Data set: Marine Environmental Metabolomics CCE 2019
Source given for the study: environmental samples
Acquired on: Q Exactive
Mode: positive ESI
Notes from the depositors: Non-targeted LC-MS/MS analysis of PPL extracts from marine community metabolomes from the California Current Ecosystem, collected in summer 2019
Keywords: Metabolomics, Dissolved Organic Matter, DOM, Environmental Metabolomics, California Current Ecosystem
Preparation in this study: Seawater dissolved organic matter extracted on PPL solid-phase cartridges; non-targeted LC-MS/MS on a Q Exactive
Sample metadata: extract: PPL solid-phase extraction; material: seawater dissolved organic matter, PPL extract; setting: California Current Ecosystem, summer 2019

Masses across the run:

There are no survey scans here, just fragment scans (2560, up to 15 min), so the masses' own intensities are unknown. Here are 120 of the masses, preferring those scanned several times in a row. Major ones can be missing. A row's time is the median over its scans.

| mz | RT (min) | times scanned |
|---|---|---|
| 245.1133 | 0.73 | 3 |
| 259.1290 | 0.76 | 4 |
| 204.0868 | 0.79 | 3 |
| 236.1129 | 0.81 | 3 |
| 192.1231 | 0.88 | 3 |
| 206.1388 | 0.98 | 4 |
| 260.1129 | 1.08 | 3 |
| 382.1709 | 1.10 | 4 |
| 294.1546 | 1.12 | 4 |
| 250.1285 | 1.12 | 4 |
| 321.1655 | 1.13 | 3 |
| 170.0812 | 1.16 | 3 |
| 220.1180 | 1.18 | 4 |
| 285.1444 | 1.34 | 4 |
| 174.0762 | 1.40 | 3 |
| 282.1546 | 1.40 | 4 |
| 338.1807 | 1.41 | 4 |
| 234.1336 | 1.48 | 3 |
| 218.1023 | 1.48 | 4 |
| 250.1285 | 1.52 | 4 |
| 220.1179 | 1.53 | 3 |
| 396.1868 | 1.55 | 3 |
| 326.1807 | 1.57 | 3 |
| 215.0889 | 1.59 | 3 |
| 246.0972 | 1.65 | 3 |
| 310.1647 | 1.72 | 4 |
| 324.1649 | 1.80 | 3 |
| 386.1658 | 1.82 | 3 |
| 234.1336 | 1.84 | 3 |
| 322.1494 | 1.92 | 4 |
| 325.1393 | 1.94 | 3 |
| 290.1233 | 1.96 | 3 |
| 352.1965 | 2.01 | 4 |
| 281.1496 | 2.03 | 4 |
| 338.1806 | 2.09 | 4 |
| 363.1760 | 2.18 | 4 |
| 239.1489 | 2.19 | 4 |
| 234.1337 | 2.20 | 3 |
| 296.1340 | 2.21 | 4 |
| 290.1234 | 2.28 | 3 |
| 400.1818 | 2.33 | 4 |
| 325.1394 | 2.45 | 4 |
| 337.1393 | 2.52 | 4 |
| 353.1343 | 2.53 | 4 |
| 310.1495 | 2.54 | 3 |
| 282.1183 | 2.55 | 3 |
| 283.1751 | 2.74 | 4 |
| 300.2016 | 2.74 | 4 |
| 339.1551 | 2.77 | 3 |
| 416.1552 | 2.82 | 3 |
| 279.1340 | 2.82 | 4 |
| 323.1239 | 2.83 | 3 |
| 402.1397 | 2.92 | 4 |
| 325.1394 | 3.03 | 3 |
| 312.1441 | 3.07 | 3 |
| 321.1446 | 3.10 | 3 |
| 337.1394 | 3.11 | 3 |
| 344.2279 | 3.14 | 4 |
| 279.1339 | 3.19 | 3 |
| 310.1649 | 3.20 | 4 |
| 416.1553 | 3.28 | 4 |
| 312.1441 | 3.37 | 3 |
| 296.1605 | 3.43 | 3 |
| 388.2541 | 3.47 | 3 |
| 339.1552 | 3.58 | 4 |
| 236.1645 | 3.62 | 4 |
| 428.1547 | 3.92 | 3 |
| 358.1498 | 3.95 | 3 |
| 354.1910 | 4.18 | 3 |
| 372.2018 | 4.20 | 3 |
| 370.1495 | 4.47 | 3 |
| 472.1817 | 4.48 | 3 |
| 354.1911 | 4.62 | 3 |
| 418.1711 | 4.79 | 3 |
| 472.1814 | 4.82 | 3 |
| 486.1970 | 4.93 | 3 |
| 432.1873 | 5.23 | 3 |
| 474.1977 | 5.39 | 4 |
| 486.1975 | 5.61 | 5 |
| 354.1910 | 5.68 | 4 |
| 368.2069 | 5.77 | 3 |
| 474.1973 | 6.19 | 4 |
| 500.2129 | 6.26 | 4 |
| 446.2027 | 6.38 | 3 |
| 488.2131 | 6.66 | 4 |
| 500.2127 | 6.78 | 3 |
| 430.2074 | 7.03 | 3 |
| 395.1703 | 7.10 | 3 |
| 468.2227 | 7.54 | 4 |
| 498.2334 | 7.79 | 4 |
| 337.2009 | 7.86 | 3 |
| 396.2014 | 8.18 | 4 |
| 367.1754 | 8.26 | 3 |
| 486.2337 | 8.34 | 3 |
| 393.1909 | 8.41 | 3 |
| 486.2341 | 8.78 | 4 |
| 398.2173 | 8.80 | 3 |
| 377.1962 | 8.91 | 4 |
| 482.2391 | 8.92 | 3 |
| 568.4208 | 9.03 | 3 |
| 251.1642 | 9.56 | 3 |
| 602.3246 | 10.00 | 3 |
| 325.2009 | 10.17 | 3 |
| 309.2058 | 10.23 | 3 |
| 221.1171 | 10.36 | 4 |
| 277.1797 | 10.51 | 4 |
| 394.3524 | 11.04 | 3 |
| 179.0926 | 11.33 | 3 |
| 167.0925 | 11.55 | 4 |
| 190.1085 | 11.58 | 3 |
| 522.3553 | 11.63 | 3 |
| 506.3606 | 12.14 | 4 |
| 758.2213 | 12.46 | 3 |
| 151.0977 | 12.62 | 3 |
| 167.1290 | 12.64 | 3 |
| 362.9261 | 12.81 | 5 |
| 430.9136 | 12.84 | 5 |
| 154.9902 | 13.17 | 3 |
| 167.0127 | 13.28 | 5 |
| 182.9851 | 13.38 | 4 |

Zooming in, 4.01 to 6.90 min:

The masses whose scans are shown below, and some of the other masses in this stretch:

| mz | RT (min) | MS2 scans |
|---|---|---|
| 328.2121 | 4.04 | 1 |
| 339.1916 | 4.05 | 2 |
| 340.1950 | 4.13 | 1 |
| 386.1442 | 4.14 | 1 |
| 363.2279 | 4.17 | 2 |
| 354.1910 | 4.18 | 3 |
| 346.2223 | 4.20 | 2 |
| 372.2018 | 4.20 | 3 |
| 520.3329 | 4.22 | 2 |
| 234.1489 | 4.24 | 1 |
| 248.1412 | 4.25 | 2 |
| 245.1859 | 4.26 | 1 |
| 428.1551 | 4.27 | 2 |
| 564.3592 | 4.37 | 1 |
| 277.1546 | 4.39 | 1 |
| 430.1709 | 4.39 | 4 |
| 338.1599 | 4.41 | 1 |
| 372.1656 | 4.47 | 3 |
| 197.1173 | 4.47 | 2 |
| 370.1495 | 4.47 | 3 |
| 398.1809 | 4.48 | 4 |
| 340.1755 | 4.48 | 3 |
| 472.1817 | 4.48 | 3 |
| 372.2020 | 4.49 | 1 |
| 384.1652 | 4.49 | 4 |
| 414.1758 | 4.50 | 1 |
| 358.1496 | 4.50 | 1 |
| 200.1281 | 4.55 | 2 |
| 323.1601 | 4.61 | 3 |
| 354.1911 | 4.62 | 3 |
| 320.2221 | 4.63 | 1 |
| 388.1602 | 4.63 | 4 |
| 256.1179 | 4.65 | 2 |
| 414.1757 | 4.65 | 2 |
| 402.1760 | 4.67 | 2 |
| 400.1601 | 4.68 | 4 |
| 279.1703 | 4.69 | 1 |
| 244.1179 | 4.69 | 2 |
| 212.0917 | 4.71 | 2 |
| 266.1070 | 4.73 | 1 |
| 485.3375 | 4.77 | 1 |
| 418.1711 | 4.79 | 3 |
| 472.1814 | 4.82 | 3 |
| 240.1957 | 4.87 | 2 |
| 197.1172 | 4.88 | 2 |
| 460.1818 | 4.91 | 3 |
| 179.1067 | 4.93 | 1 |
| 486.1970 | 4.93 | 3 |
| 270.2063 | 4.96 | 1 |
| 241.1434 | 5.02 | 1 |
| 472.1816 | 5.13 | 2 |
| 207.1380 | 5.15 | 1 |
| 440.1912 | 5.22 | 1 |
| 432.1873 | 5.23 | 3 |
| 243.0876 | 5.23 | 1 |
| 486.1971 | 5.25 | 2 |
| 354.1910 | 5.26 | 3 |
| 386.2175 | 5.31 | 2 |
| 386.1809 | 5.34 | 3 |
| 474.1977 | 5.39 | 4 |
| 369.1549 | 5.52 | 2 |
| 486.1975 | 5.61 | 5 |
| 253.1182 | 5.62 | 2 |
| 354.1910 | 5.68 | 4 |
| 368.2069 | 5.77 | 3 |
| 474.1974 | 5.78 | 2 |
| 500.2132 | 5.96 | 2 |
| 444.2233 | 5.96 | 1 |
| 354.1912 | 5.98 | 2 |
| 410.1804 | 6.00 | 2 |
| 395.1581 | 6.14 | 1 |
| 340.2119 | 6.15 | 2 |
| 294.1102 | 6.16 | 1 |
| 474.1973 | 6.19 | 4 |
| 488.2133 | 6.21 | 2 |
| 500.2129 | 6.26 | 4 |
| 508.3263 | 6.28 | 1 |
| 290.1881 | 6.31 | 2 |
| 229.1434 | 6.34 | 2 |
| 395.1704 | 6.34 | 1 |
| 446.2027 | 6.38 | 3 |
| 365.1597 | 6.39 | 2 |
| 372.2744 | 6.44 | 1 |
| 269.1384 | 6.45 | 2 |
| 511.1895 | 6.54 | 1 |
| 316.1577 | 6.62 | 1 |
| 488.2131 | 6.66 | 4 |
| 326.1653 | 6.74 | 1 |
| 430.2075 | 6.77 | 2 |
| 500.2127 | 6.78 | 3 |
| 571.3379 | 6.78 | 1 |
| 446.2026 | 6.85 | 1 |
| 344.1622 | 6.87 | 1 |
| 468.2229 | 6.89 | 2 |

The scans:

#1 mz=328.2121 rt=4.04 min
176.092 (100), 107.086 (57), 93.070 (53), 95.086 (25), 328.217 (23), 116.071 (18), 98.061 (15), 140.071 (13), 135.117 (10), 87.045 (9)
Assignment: Best ion formula, uncertain: C17H30NO5+.
Peak formulas, by exact mass:
m/z 87.045 C4H7O2+
m/z 93.070 C7H9+
m/z 95.086 C7H11+
m/z 98.061 C5H8NO+
m/z 107.086 C8H11+
m/z 116.071 C5H10NO2+
m/z 135.117 C10H15+ loss of C7H15NO5
m/z 140.071 C7H10NO2+ loss of C10H20O3
m/z 176.092 C7H14NO4+ loss of C10H16O

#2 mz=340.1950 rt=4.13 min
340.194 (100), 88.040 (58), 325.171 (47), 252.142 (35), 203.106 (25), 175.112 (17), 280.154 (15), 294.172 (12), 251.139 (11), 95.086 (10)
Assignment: Small ions: 95.086 C7H11+, 88.040 C3H6NO2+. Formula candidates: C18H30NO3S+ 0.44. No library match.

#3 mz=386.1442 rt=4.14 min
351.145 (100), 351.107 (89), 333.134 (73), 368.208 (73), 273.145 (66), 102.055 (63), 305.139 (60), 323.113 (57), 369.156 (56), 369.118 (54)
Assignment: Ion formula C17H24NO9+; adduct and structure open.
Peak formulas, by exact mass:
m/z 323.113 C16H19O7+ loss of CH5NO2
m/z 351.107 C17H19O8+ loss of H2O + NH3
m/z 369.118 C17H21O9+ loss of NH3

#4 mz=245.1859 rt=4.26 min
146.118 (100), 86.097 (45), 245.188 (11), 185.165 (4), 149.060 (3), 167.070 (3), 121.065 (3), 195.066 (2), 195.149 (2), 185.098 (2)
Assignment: Ion C12H25N2O3+, likely [M+H]+ of C12H24N2O3; structure open. Class: Carboxylic acids and derivatives.
Structure candidates for C12H24N2O3 [M+H]+, most likely first:
COC(=O)C(CC(C)C)NC(=O)C(N)C(C)C: 0.12
not listed: 0.88
Peak formulas, by exact mass:
m/z 86.097 C5H12N+ loss of C7H13NO3
m/z 146.118 C7H16NO2+ loss of C5H9NO
m/z 185.165 C10H21N2O+ loss of C2H4O2
m/z 245.188 C12H25N2O3+ precursor

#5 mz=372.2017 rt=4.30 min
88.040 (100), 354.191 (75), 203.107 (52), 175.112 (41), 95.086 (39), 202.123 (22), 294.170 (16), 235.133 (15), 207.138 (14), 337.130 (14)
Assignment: Ion formula C18H30NO7+; adduct and structure open.
Peak formulas, by exact mass:
m/z 88.040 C3H6NO2+
m/z 95.086 C7H11+
m/z 175.112 C12H15O+ loss of C6H15NO6
m/z 202.123 C13H16NO+
m/z 203.107 C13H15O2+
m/z 207.138 C13H19O2+ loss of C5H11NO5
m/z 235.133 C14H19O3+ loss of C4H11NO4
m/z 294.170 C16H24NO4+ loss of C2H6O3
m/z 354.191 C18H28NO6+ loss of H2O

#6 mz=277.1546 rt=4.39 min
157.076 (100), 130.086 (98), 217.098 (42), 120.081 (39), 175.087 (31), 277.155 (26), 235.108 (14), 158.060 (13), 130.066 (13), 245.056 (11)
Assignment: Best ion formula, uncertain: C15H21N2O3+.
Peak formulas, by exact mass:
m/z 120.081 C8H10N+ loss of C7H11NO3
m/z 130.066 C9H8N+ loss of C6H13NO3
m/z 130.086 C6H12NO2+ loss of C9H9NO
m/z 157.076 C10H9N2+ loss of C5H12O3
m/z 158.060 C10H8NO+ loss of C5H13NO2
m/z 175.087 C10H11N2O+ loss of C5H10O2
m/z 217.098 C12H13N2O2+ loss of C3H8O
m/z 235.108 C12H15N2O3+ loss of C3H6
m/z 277.155 C15H21N2O3+ precursor

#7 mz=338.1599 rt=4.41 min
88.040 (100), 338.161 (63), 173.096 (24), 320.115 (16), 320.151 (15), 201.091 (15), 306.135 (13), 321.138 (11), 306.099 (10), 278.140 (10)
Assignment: Ion formula C17H24NO6+; adduct and structure open.
Peak formulas, by exact mass:
m/z 88.040 C3H6NO2+
m/z 173.096 C12H13O+ loss of C5H11NO5
m/z 201.091 C13H13O2+ loss of C4H11NO4
m/z 278.140 C15H20NO4+ loss of C2H4O2
m/z 306.135 C16H20NO5+ loss of CH4O
m/z 320.151 C17H22NO5+ loss of H2O
m/z 338.161 C17H24NO6+ precursor

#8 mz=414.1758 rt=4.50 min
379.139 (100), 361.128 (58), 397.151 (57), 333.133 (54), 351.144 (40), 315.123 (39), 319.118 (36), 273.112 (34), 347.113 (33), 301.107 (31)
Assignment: Ion C19H28NO9+, likely [M+NH4]+ of C19H24O9; structure open.
Peak formulas, by exact mass:
m/z 273.112 C16H17O4+
m/z 301.107 C17H17O5+
m/z 315.123 C18H19O5+
m/z 319.118 C17H19O6+
m/z 333.133 C18H21O6+
m/z 347.113 C18H19O7+
m/z 351.144 C18H23O7+ loss of CH5NO2
m/z 361.128 C19H21O7+ loss of 2 H2O + NH3
m/z 379.139 C19H23O8+ loss of H2O + NH3
m/z 397.151 C19H25O9+ loss of NH3

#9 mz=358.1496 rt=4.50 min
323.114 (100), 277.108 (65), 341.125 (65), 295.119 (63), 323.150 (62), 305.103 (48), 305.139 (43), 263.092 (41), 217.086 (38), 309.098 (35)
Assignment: Ion formula C16H24NO8+; adduct and structure open.
Peak formulas, by exact mass:
m/z 217.086 C13H13O3+
m/z 263.092 C14H15O5+
m/z 277.108 C15H17O5+
m/z 295.119 C15H19O6+ loss of CH5NO2
m/z 305.103 C16H17O6+ loss of 2 H2O + NH3
m/z 309.098 C15H17O7+
m/z 323.114 C16H19O7+ loss of H2O + NH3
m/z 341.125 C16H21O8+ loss of NH3

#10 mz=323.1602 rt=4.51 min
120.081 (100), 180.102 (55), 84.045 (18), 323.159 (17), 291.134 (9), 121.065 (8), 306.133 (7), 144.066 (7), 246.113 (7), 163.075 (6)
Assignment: Ion C16H23N2O5+, likely [M+H]+ of C16H22N2O5; structure open. Class: Carboxylic acids and derivatives.
Structure candidates for C16H22N2O5 [M+H]+, most likely first:
COC(=O)C(N)CCC(=O)NC(Cc1ccccc1)C(=O)OC (in silico): 0.19
not listed: 0.81
Peak formulas, by exact mass:
m/z 84.045 C4H6NO+
m/z 120.081 C8H10N+
m/z 121.065 C8H9O+
m/z 144.066 C6H10NO3+ loss of C10H13NO2
m/z 163.075 C10H11O2+ loss of C6H12N2O3
m/z 180.102 C10H14NO2+ loss of C6H9NO3
m/z 246.113 C14H16NO3+ loss of C2H7NO2
m/z 291.134 C15H19N2O4+ loss of CH4O
m/z 306.133 C16H20NO5+ loss of NH3
m/z 323.159 C16H23N2O5+ precursor

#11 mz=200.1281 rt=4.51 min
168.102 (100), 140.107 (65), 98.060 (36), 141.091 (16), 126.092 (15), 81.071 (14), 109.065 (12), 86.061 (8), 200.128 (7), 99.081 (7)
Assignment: Ion formula C10H18NO3+; adduct and structure open.
Peak formulas, by exact mass:
m/z 81.071 C6H9+ loss of C4H9NO3
m/z 86.061 C4H8NO+ loss of C6H10O2
m/z 98.060 C5H8NO+ loss of C5H10O2
m/z 99.081 C6H11O+ loss of C4H7NO2
m/z 109.065 C7H9O+ loss of C3H9NO2
m/z 126.092 C7H12NO+ loss of C3H6O2
m/z 140.107 C8H14NO+ loss of C2H4O2
m/z 141.091 C8H13O2+ loss of C2H5NO
m/z 168.102 C9H14NO2+ loss of CH4O
m/z 200.128 C10H18NO3+ precursor

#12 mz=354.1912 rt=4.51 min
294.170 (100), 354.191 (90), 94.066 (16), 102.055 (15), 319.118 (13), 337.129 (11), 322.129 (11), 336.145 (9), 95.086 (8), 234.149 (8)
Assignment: Best ion formula, uncertain: C18H28NO6+.
Peak formulas, by exact mass:
m/z 94.066 C6H8N+
m/z 95.086 C7H11+
m/z 102.055 C4H8NO2+
m/z 234.149 C14H20NO2+ loss of C4H8O4
m/z 294.170 C16H24NO4+ loss of C2H4O2
m/z 354.191 C18H28NO6+ precursor

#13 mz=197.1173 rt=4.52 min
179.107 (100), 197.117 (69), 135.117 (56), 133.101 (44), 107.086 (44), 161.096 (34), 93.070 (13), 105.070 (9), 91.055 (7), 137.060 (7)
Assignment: C11H16O3, seen as [M+H]+. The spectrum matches Loliolide, CC1(C)CC(O)CC2(C)OC(=O)C=C12 (MSI level 2). A positional isomer or stereoisomer could give the same spectrum. Belongs to Organoheterocyclic compounds > Benzofurans.
Peak formulas, by exact mass:
m/z 91.055 C7H7+ loss of C4H10O3
m/z 93.070 C7H9+ loss of C4H8O3
m/z 105.070 C8H9+ loss of C3H8O3
m/z 107.086 C8H11+ loss of C3H6O3
m/z 133.101 C10H13+ loss of CH2O2 + H2O
m/z 135.117 C10H15+ loss of CH2O3
m/z 137.060 C8H9O2+ loss of C3H8O
m/z 161.096 C11H13O+ loss of 2 H2O
m/z 179.107 C11H15O2+ loss of H2O
m/z 197.117 C11H17O3+ precursor

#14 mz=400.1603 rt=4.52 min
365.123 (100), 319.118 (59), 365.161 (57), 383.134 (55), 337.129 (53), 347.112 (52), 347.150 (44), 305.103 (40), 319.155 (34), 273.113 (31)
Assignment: Ion C18H26NO9+, likely [M+NH4]+ of C18H22O9; structure open.
Peak formulas, by exact mass:
m/z 273.113 C16H17O4+
m/z 305.103 C16H17O6+
m/z 319.118 C17H19O6+
m/z 337.129 C17H21O7+ loss of CH5NO2
m/z 347.112 C18H19O7+ loss of 2 H2O + NH3
m/z 365.123 C18H21O8+ loss of H2O + NH3
m/z 383.134 C18H23O9+ loss of NH3

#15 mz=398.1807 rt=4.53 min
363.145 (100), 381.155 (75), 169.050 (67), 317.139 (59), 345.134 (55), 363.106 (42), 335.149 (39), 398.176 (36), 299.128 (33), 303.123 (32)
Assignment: Ion formula C19H28NO8+; adduct and structure open.
Peak formulas, by exact mass:
m/z 169.050 C8H9O4+
m/z 299.128 C18H19O4+
m/z 303.123 C17H19O5+
m/z 317.139 C18H21O5+
m/z 335.149 C18H23O6+ loss of CH5NO2
m/z 345.134 C19H21O6+ loss of 2 H2O + NH3
m/z 363.145 C19H23O7+ loss of H2O + NH3
m/z 381.155 C19H25O8+ loss of NH3

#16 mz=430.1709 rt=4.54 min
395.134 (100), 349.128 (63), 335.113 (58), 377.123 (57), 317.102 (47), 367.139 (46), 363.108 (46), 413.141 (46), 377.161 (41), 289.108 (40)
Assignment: Ion C19H28NO10+, likely [M+NH4]+ of C19H24O10; structure open.
Peak formulas, by exact mass:
m/z 289.108 C16H17O5+
m/z 317.102 C17H17O6+
m/z 335.113 C17H19O7+
m/z 349.128 C18H21O7+
m/z 363.108 C18H19O8+
m/z 367.139 C18H23O8+ loss of CH5NO2
m/z 395.134 C19H23O9+ loss of H2O + NH3

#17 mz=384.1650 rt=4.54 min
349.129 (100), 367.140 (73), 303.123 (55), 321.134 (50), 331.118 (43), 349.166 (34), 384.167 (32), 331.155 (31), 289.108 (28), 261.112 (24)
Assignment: Ion formula C18H26NO8+; adduct and structure open.
Peak formulas, by exact mass:
m/z 261.112 C15H17O4+ loss of C3H9NO4
m/z 289.108 C16H17O5+
m/z 303.123 C17H19O5+
m/z 321.134 C17H21O6+ loss of CH5NO2
m/z 331.118 C18H19O6+ loss of 2 H2O + NH3
m/z 349.129 C18H21O7+ loss of H2O + NH3
m/z 367.140 C18H23O8+ loss of NH3
m/z 384.167 C18H26NO8+ precursor

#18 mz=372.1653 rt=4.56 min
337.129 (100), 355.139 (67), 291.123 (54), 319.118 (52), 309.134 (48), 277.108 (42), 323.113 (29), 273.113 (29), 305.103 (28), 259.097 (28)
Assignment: Ion formula C17H26NO8+; adduct and structure open.
Peak formulas, by exact mass:
m/z 259.097 C15H15O4+
m/z 273.113 C16H17O4+
m/z 277.108 C15H17O5+
m/z 291.123 C16H19O5+
m/z 305.103 C16H17O6+
m/z 309.134 C16H21O6+ loss of CH5NO2
m/z 319.118 C17H19O6+ loss of 2 H2O + NH3
m/z 323.113 C16H19O7+
m/z 337.129 C17H21O7+ loss of H2O + NH3
m/z 355.139 C17H23O8+ loss of NH3

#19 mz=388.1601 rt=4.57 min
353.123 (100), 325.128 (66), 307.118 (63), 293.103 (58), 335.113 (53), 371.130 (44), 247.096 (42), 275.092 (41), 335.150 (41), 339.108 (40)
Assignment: Ion formula C17H26NO9+; adduct and structure open. Class: Prenol lipids.
Peak formulas, by exact mass:
m/z 247.096 C14H15O4+
m/z 275.092 C15H15O5+
m/z 293.103 C15H17O6+
m/z 307.118 C16H19O6+
m/z 335.113 C17H19O7+ loss of 2 H2O + NH3
m/z 339.108 C16H19O8+
m/z 353.123 C17H21O8+ loss of H2O + NH3

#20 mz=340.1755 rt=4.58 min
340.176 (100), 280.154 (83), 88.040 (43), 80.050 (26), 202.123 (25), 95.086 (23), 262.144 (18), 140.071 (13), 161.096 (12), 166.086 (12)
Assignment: Ion C17H26NO6+, likely [M+H]+ of C17H25NO6; structure open. Class: Carboxylic acids and derivatives.
Peak formulas, by exact mass:
m/z 80.050 C5H6N+
m/z 88.040 C3H6NO2+
m/z 95.086 C7H11+
m/z 140.071 C7H10NO2+
m/z 161.096 C11H13O+ loss of C6H13NO5
m/z 166.086 C9H12NO2+ loss of C8H14O4
m/z 202.123 C13H16NO+ loss of C4H10O5
m/z 262.144 C15H20NO3+ loss of C2H6O3
m/z 280.154 C15H22NO4+ loss of C2H4O2
m/z 340.176 C17H26NO6+ precursor

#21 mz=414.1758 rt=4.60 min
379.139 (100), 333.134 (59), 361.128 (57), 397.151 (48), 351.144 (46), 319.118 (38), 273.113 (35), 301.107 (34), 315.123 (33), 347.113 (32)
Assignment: Ion C19H28NO9+, likely [M+NH4]+ of C19H24O9; structure open.
Peak formulas, by exact mass:
m/z 273.113 C16H17O4+
m/z 301.107 C17H17O5+
m/z 315.123 C18H19O5+
m/z 319.118 C17H19O6+
m/z 333.134 C18H21O6+
m/z 347.113 C18H19O7+
m/z 351.144 C18H23O7+ loss of CH5NO2
m/z 361.128 C19H21O7+ loss of 2 H2O + NH3
m/z 379.139 C19H23O8+ loss of H2O + NH3
m/z 397.151 C19H25O9+ loss of NH3

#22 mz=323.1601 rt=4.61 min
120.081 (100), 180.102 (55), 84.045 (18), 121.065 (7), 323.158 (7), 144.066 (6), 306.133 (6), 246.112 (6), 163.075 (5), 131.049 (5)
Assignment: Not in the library, but it fragments like 3-amino-4-((1-methoxy-1-oxo-3-phenylpropan-2-yl)amino)-2-oxobutanoic acid pentanoyl chloride (CCCCC(=O)NC(CNC(Cc1ccccc1)C(=O)OC)C(=O)C(=O)O) offset by -56.0262 = -C3H4O. So [M+H]+ of C16H22N2O5. The scaffold is a hypothesis.
Peak formulas, by exact mass:
m/z 120.081 C8H10N+
m/z 121.065 C8H9O+
m/z 131.049 C9H7O+ loss of C7H16N2O4
m/z 144.066 C6H10NO3+ loss of C10H13NO2
m/z 163.075 C10H11O2+ loss of C6H12N2O3
m/z 180.102 C10H14NO2+ loss of C6H9NO3
m/z 323.158 C16H23N2O5+ precursor

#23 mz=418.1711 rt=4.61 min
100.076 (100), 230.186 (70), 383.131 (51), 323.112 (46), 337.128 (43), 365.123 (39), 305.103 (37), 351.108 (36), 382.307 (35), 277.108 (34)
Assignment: Ion formula C18H28NO10+; adduct and structure open.
Peak formulas, by exact mass:
m/z 277.108 C15H17O5+
m/z 305.103 C16H17O6+
m/z 323.112 C16H19O7+
m/z 337.128 C17H21O7+
m/z 351.108 C17H19O8+
m/z 365.123 C18H21O8+ loss of 2 H2O + NH3

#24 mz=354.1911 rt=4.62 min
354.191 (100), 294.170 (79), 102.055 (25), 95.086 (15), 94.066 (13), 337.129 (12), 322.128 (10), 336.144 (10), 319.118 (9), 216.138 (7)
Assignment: Best ion formula, uncertain: C18H28NO6+.
Peak formulas, by exact mass:
m/z 94.066 C6H8N+
m/z 95.086 C7H11+
m/z 102.055 C4H8NO2+
m/z 216.138 C14H18NO+ loss of C4H10O5
m/z 294.170 C16H24NO4+ loss of C2H4O2
m/z 354.191 C18H28NO6+ precursor

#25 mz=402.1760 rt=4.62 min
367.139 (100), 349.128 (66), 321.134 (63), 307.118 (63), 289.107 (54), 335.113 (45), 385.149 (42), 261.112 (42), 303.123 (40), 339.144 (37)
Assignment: Ion C18H28NO9+, likely [M+NH4]+ of C18H24O9; structure open.
Peak formulas, by exact mass:
m/z 261.112 C15H17O4+
m/z 289.107 C16H17O5+
m/z 303.123 C17H19O5+
m/z 307.118 C16H19O6+
m/z 321.134 C17H21O6+
m/z 335.113 C17H19O7+
m/z 339.144 C17H23O7+ loss of CH5NO2
m/z 349.128 C18H21O7+ loss of 2 H2O + NH3
m/z 367.139 C18H23O8+ loss of H2O + NH3
m/z 385.149 C18H25O9+ loss of NH3

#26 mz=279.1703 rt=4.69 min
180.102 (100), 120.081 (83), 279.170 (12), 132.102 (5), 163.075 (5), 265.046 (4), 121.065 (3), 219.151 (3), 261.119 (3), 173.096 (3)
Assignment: Ion C15H23N2O3+, likely [M+H]+ of C15H22N2O3; structure open.
Structure candidates for C15H22N2O3 [M+H]+, most likely first:
COC(=O)C(Cc1ccccc1)NC(=O)C(N)C(C)C: 0.18
not listed: 0.82
Peak formulas, by exact mass:
m/z 120.081 C8H10N+ loss of C7H13NO3
m/z 132.102 C6H14NO2+ loss of C9H9NO
m/z 163.075 C10H11O2+ loss of C5H12N2O
m/z 180.102 C10H14NO2+ loss of C5H9NO
m/z 279.170 C15H23N2O3+ precursor

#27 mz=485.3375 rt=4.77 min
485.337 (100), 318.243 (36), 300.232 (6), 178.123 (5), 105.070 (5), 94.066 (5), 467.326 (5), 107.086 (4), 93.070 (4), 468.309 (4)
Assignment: Ion formula C29H45N2O4+; adduct and structure open.
Peak formulas, by exact mass:
m/z 93.070 C7H9+
m/z 94.066 C6H8N+
m/z 105.070 C8H9+
m/z 107.086 C8H11+
m/z 178.123 C11H16NO+
m/z 300.232 C20H30NO+ loss of C9H15NO3
m/z 318.243 C20H32NO2+ loss of C9H13NO2
m/z 467.326 C29H43N2O3+ loss of H2O
m/z 485.337 C29H45N2O4+ precursor

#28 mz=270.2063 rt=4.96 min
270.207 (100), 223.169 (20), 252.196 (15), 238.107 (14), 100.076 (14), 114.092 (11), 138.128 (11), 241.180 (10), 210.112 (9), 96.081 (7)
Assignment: Ion formula C15H28NO3+; adduct and structure open.
Peak formulas, by exact mass:
m/z 96.081 C6H10N+ loss of C9H18O3
m/z 100.076 C5H10NO+ loss of C10H18O2
m/z 114.092 C6H12NO+ loss of C9H16O2
m/z 138.128 C9H16N+ loss of C6H12O3
m/z 223.169 C14H23O2+ loss of CH5NO
m/z 241.180 C14H25O3+ loss of CH3N
m/z 252.196 C15H26NO2+ loss of H2O
m/z 270.207 C15H28NO3+ precursor

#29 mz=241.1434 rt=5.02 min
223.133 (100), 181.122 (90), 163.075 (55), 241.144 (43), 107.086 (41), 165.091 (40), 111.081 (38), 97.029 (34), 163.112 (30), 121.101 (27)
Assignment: Level 3: related to the [M+H]+ ion of 2-((1S)-1-Hydroxypentyl)-4-methoxy-2,3-dihydropyran-6-one, CCCCC(O)C1CC(OC)=CC(=O)O1, with +C2H2 (+26.0157 Da). So [M+H]+ of C13H20O4. The link is tentative.
Peak formulas, by exact mass:
m/z 107.086 C8H11+ loss of C5H10O4
m/z 111.081 C7H11O+ loss of C6H10O3
m/z 121.101 C9H13+ loss of C4H8O4
m/z 163.075 C10H11O2+
m/z 163.112 C11H15O+ loss of C2H6O3
m/z 165.091 C10H13O2+ loss of C3H8O2
m/z 181.122 C11H17O2+ loss of C2H4O2
m/z 223.133 C13H19O3+ loss of H2O
m/z 241.144 C13H21O4+ precursor

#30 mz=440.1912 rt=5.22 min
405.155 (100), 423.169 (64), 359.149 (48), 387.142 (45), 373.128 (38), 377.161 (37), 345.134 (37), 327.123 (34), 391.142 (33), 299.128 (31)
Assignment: Ion C21H30NO9+, likely [M+NH4]+ of C21H26O9; structure open.
Peak formulas, by exact mass:
m/z 299.128 C18H19O4+
m/z 327.123 C19H19O5+
m/z 345.134 C19H21O6+
m/z 359.149 C20H23O6+
m/z 373.128 C20H21O7+
m/z 377.161 C20H25O7+ loss of CH5NO2
m/z 405.155 C21H25O8+ loss of H2O + NH3

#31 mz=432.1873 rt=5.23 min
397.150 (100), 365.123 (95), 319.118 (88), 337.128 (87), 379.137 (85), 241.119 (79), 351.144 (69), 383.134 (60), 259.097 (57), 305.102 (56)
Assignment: Ion formula C19H30NO10+; adduct and structure open.
Peak formulas, by exact mass:
m/z 305.102 C16H17O6+
m/z 319.118 C17H19O6+
m/z 337.128 C17H21O7+
m/z 351.144 C18H23O7+
m/z 365.123 C18H21O8+
m/z 383.134 C18H23O9+
m/z 397.150 C19H25O9+ loss of H2O + NH3

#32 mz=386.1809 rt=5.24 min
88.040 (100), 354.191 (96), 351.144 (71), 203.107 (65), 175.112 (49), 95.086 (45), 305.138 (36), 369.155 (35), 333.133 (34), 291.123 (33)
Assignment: Ion formula C18H28NO8+; adduct and structure open.
Peak formulas, by exact mass:
m/z 95.086 C7H11+
m/z 175.112 C12H15O+
m/z 203.107 C13H15O2+ loss of C5H13NO6
m/z 291.123 C16H19O5+
m/z 305.138 C17H21O5+
m/z 333.133 C18H21O6+ loss of 2 H2O + NH3
m/z 351.144 C18H23O7+ loss of H2O + NH3
m/z 369.155 C18H25O8+ loss of NH3

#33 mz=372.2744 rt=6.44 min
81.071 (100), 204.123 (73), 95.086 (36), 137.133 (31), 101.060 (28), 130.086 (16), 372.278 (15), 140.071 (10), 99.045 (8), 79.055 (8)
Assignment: Ion formula C20H38NO5+; adduct and structure open.
Peak formulas, by exact mass:
m/z 79.055 C6H7+
m/z 81.071 C6H9+
m/z 95.086 C7H11+
m/z 99.045 C5H7O2+
m/z 101.060 C5H9O2+
m/z 130.086 C6H12NO2+
m/z 137.133 C10H17+
m/z 140.071 C7H10NO2+
m/z 204.123 C9H18NO4+ loss of C11H20O
m/z 372.278 C20H38NO5+ precursor

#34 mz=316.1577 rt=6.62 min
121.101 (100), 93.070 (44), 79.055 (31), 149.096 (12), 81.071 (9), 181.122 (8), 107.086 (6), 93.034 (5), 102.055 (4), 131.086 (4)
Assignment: Ion formula C15H26NO4S+; adduct and structure open.
Peak formulas, by exact mass:
m/z 79.055 C6H7+
m/z 81.071 C6H9+
m/z 93.034 C6H5O+
m/z 93.070 C7H9+
m/z 107.086 C8H11+
m/z 121.101 C9H13+ loss of C6H13NO4S
m/z 149.096 C10H13O+ loss of C5H13NO3S
m/z 181.122 C11H17O2+ loss of C4H9NO2S

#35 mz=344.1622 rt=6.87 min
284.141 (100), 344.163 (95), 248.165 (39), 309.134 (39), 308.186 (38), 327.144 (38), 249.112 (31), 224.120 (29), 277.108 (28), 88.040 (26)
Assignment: Mass differences fit HCl to 308.186, C2H4O2 to 284.141. Small ions: 88.040 C3H6NO2+. Formula: undetermined. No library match.

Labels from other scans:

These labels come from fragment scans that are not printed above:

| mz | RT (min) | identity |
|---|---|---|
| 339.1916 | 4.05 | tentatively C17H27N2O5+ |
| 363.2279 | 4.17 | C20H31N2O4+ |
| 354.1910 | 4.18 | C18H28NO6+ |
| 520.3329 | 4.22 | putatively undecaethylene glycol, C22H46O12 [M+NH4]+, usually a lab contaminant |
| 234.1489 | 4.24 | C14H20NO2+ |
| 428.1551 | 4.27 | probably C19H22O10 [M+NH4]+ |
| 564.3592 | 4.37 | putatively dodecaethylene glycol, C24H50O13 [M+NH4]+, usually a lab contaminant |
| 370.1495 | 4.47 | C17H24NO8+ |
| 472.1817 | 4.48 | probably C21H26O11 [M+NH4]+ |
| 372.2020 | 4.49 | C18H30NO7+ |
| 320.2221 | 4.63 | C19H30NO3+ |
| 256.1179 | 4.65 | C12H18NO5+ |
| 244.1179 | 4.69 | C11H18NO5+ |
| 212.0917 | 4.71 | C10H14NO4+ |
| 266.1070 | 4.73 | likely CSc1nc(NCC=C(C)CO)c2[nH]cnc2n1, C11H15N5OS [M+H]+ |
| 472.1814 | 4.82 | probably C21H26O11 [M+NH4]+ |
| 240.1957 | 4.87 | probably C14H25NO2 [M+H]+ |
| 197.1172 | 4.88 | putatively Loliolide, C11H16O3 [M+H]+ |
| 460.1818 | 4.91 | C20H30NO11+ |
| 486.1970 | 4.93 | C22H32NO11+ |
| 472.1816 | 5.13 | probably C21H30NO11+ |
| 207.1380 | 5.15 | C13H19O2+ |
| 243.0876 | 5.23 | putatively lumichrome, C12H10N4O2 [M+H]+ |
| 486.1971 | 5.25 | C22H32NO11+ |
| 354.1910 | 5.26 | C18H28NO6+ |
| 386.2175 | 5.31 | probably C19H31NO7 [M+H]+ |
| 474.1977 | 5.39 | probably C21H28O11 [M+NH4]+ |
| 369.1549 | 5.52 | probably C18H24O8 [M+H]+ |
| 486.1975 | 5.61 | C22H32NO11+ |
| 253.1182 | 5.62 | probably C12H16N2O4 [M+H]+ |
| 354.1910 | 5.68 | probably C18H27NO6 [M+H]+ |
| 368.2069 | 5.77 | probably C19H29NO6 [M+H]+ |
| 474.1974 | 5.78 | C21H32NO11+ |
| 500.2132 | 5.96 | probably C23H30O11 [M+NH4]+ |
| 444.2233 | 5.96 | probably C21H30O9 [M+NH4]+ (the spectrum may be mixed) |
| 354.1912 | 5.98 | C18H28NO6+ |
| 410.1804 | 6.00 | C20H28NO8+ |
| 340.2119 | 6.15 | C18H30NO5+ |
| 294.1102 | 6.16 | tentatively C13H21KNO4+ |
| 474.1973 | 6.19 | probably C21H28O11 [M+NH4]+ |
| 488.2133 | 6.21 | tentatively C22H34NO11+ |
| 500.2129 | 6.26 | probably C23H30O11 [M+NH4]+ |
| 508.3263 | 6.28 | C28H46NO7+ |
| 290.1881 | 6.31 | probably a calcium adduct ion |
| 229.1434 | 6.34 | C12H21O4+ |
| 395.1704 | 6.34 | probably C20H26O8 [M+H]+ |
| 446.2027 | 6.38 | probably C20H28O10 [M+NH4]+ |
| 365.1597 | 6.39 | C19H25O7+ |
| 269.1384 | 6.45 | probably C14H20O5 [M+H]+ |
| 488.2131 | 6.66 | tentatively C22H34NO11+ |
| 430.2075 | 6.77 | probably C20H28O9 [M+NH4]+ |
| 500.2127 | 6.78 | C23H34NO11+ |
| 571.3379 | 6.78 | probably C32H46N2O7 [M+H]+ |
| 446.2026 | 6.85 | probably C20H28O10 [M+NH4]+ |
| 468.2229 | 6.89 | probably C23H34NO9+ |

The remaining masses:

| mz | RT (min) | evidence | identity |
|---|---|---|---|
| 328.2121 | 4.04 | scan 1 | tentatively C17H30NO5+ |
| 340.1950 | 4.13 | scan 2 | unassigned |
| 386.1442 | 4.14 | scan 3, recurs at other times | C17H24NO9+ (perhaps background, or a peak's tail) |
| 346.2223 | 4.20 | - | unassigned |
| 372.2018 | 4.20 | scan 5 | C18H30NO7+ |
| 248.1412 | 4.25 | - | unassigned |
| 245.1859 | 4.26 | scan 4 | probably C12H24N2O3 [M+H]+ |
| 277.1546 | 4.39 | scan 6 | tentatively C15H21N2O3+ |
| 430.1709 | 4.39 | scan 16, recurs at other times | probably C19H24O10 [M+NH4]+ (perhaps background, or a peak's tail) |
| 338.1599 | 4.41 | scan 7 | C17H24NO6+ |
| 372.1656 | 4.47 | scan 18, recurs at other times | C17H26NO8+ (perhaps background, or a peak's tail) |
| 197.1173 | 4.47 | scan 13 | putatively Loliolide, C11H16O3 [M+H]+ |
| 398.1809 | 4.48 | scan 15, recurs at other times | C19H28NO8+ (perhaps background, or a peak's tail) |
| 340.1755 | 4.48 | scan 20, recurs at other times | probably C17H25NO6 [M+H]+ (perhaps background, or a peak's tail) |
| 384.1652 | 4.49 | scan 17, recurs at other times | C18H26NO8+ (perhaps background, or a peak's tail) |
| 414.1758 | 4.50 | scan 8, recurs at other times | probably C19H24O9 [M+NH4]+ (perhaps background, or a peak's tail) |
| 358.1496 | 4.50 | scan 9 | C16H24NO8+ |
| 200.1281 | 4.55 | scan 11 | C10H18NO3+ |
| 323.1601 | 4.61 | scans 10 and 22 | probably C16H22N2O5 [M+H]+ |
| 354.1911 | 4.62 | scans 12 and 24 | tentatively C18H28NO6+ |
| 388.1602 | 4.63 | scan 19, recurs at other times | C17H26NO9+ (perhaps background, or a peak's tail) |
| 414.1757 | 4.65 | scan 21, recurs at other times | probably C19H24O9 [M+NH4]+ (perhaps background, or a peak's tail) |
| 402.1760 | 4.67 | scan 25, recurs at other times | probably C18H24O9 [M+NH4]+ (perhaps background, or a peak's tail) |
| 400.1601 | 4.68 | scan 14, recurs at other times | probably C18H22O9 [M+NH4]+ (perhaps background, or a peak's tail) |
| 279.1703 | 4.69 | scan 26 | probably C15H22N2O3 [M+H]+ |
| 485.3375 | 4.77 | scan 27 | C29H45N2O4+ |
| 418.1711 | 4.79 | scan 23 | C18H28NO10+ |
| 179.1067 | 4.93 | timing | probably [M+H-H2O]+ of the molecule that gives 197.1172 (putatively Loliolide) |
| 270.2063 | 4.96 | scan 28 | C15H28NO3+ |
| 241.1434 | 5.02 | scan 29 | probably C13H20O4 [M+H]+ |
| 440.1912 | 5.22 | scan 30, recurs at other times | probably C21H26O9 [M+NH4]+ (perhaps background, or a peak's tail) |
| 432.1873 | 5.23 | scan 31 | C19H30NO10+ |
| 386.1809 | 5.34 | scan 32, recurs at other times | C18H28NO8+ (perhaps background, or a peak's tail) |
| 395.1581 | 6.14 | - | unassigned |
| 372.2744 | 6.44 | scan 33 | C20H38NO5+ |
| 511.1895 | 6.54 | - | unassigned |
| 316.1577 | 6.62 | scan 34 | C15H26NO4S+ |
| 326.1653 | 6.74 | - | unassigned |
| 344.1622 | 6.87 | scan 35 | unassigned |

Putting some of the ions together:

- At 4.88 min, 2 masses probably come from one molecule, putatively Loliolide (C11H16O3): 197.1172 [M+H]+ and 179.1067 [M+H-H2O]+.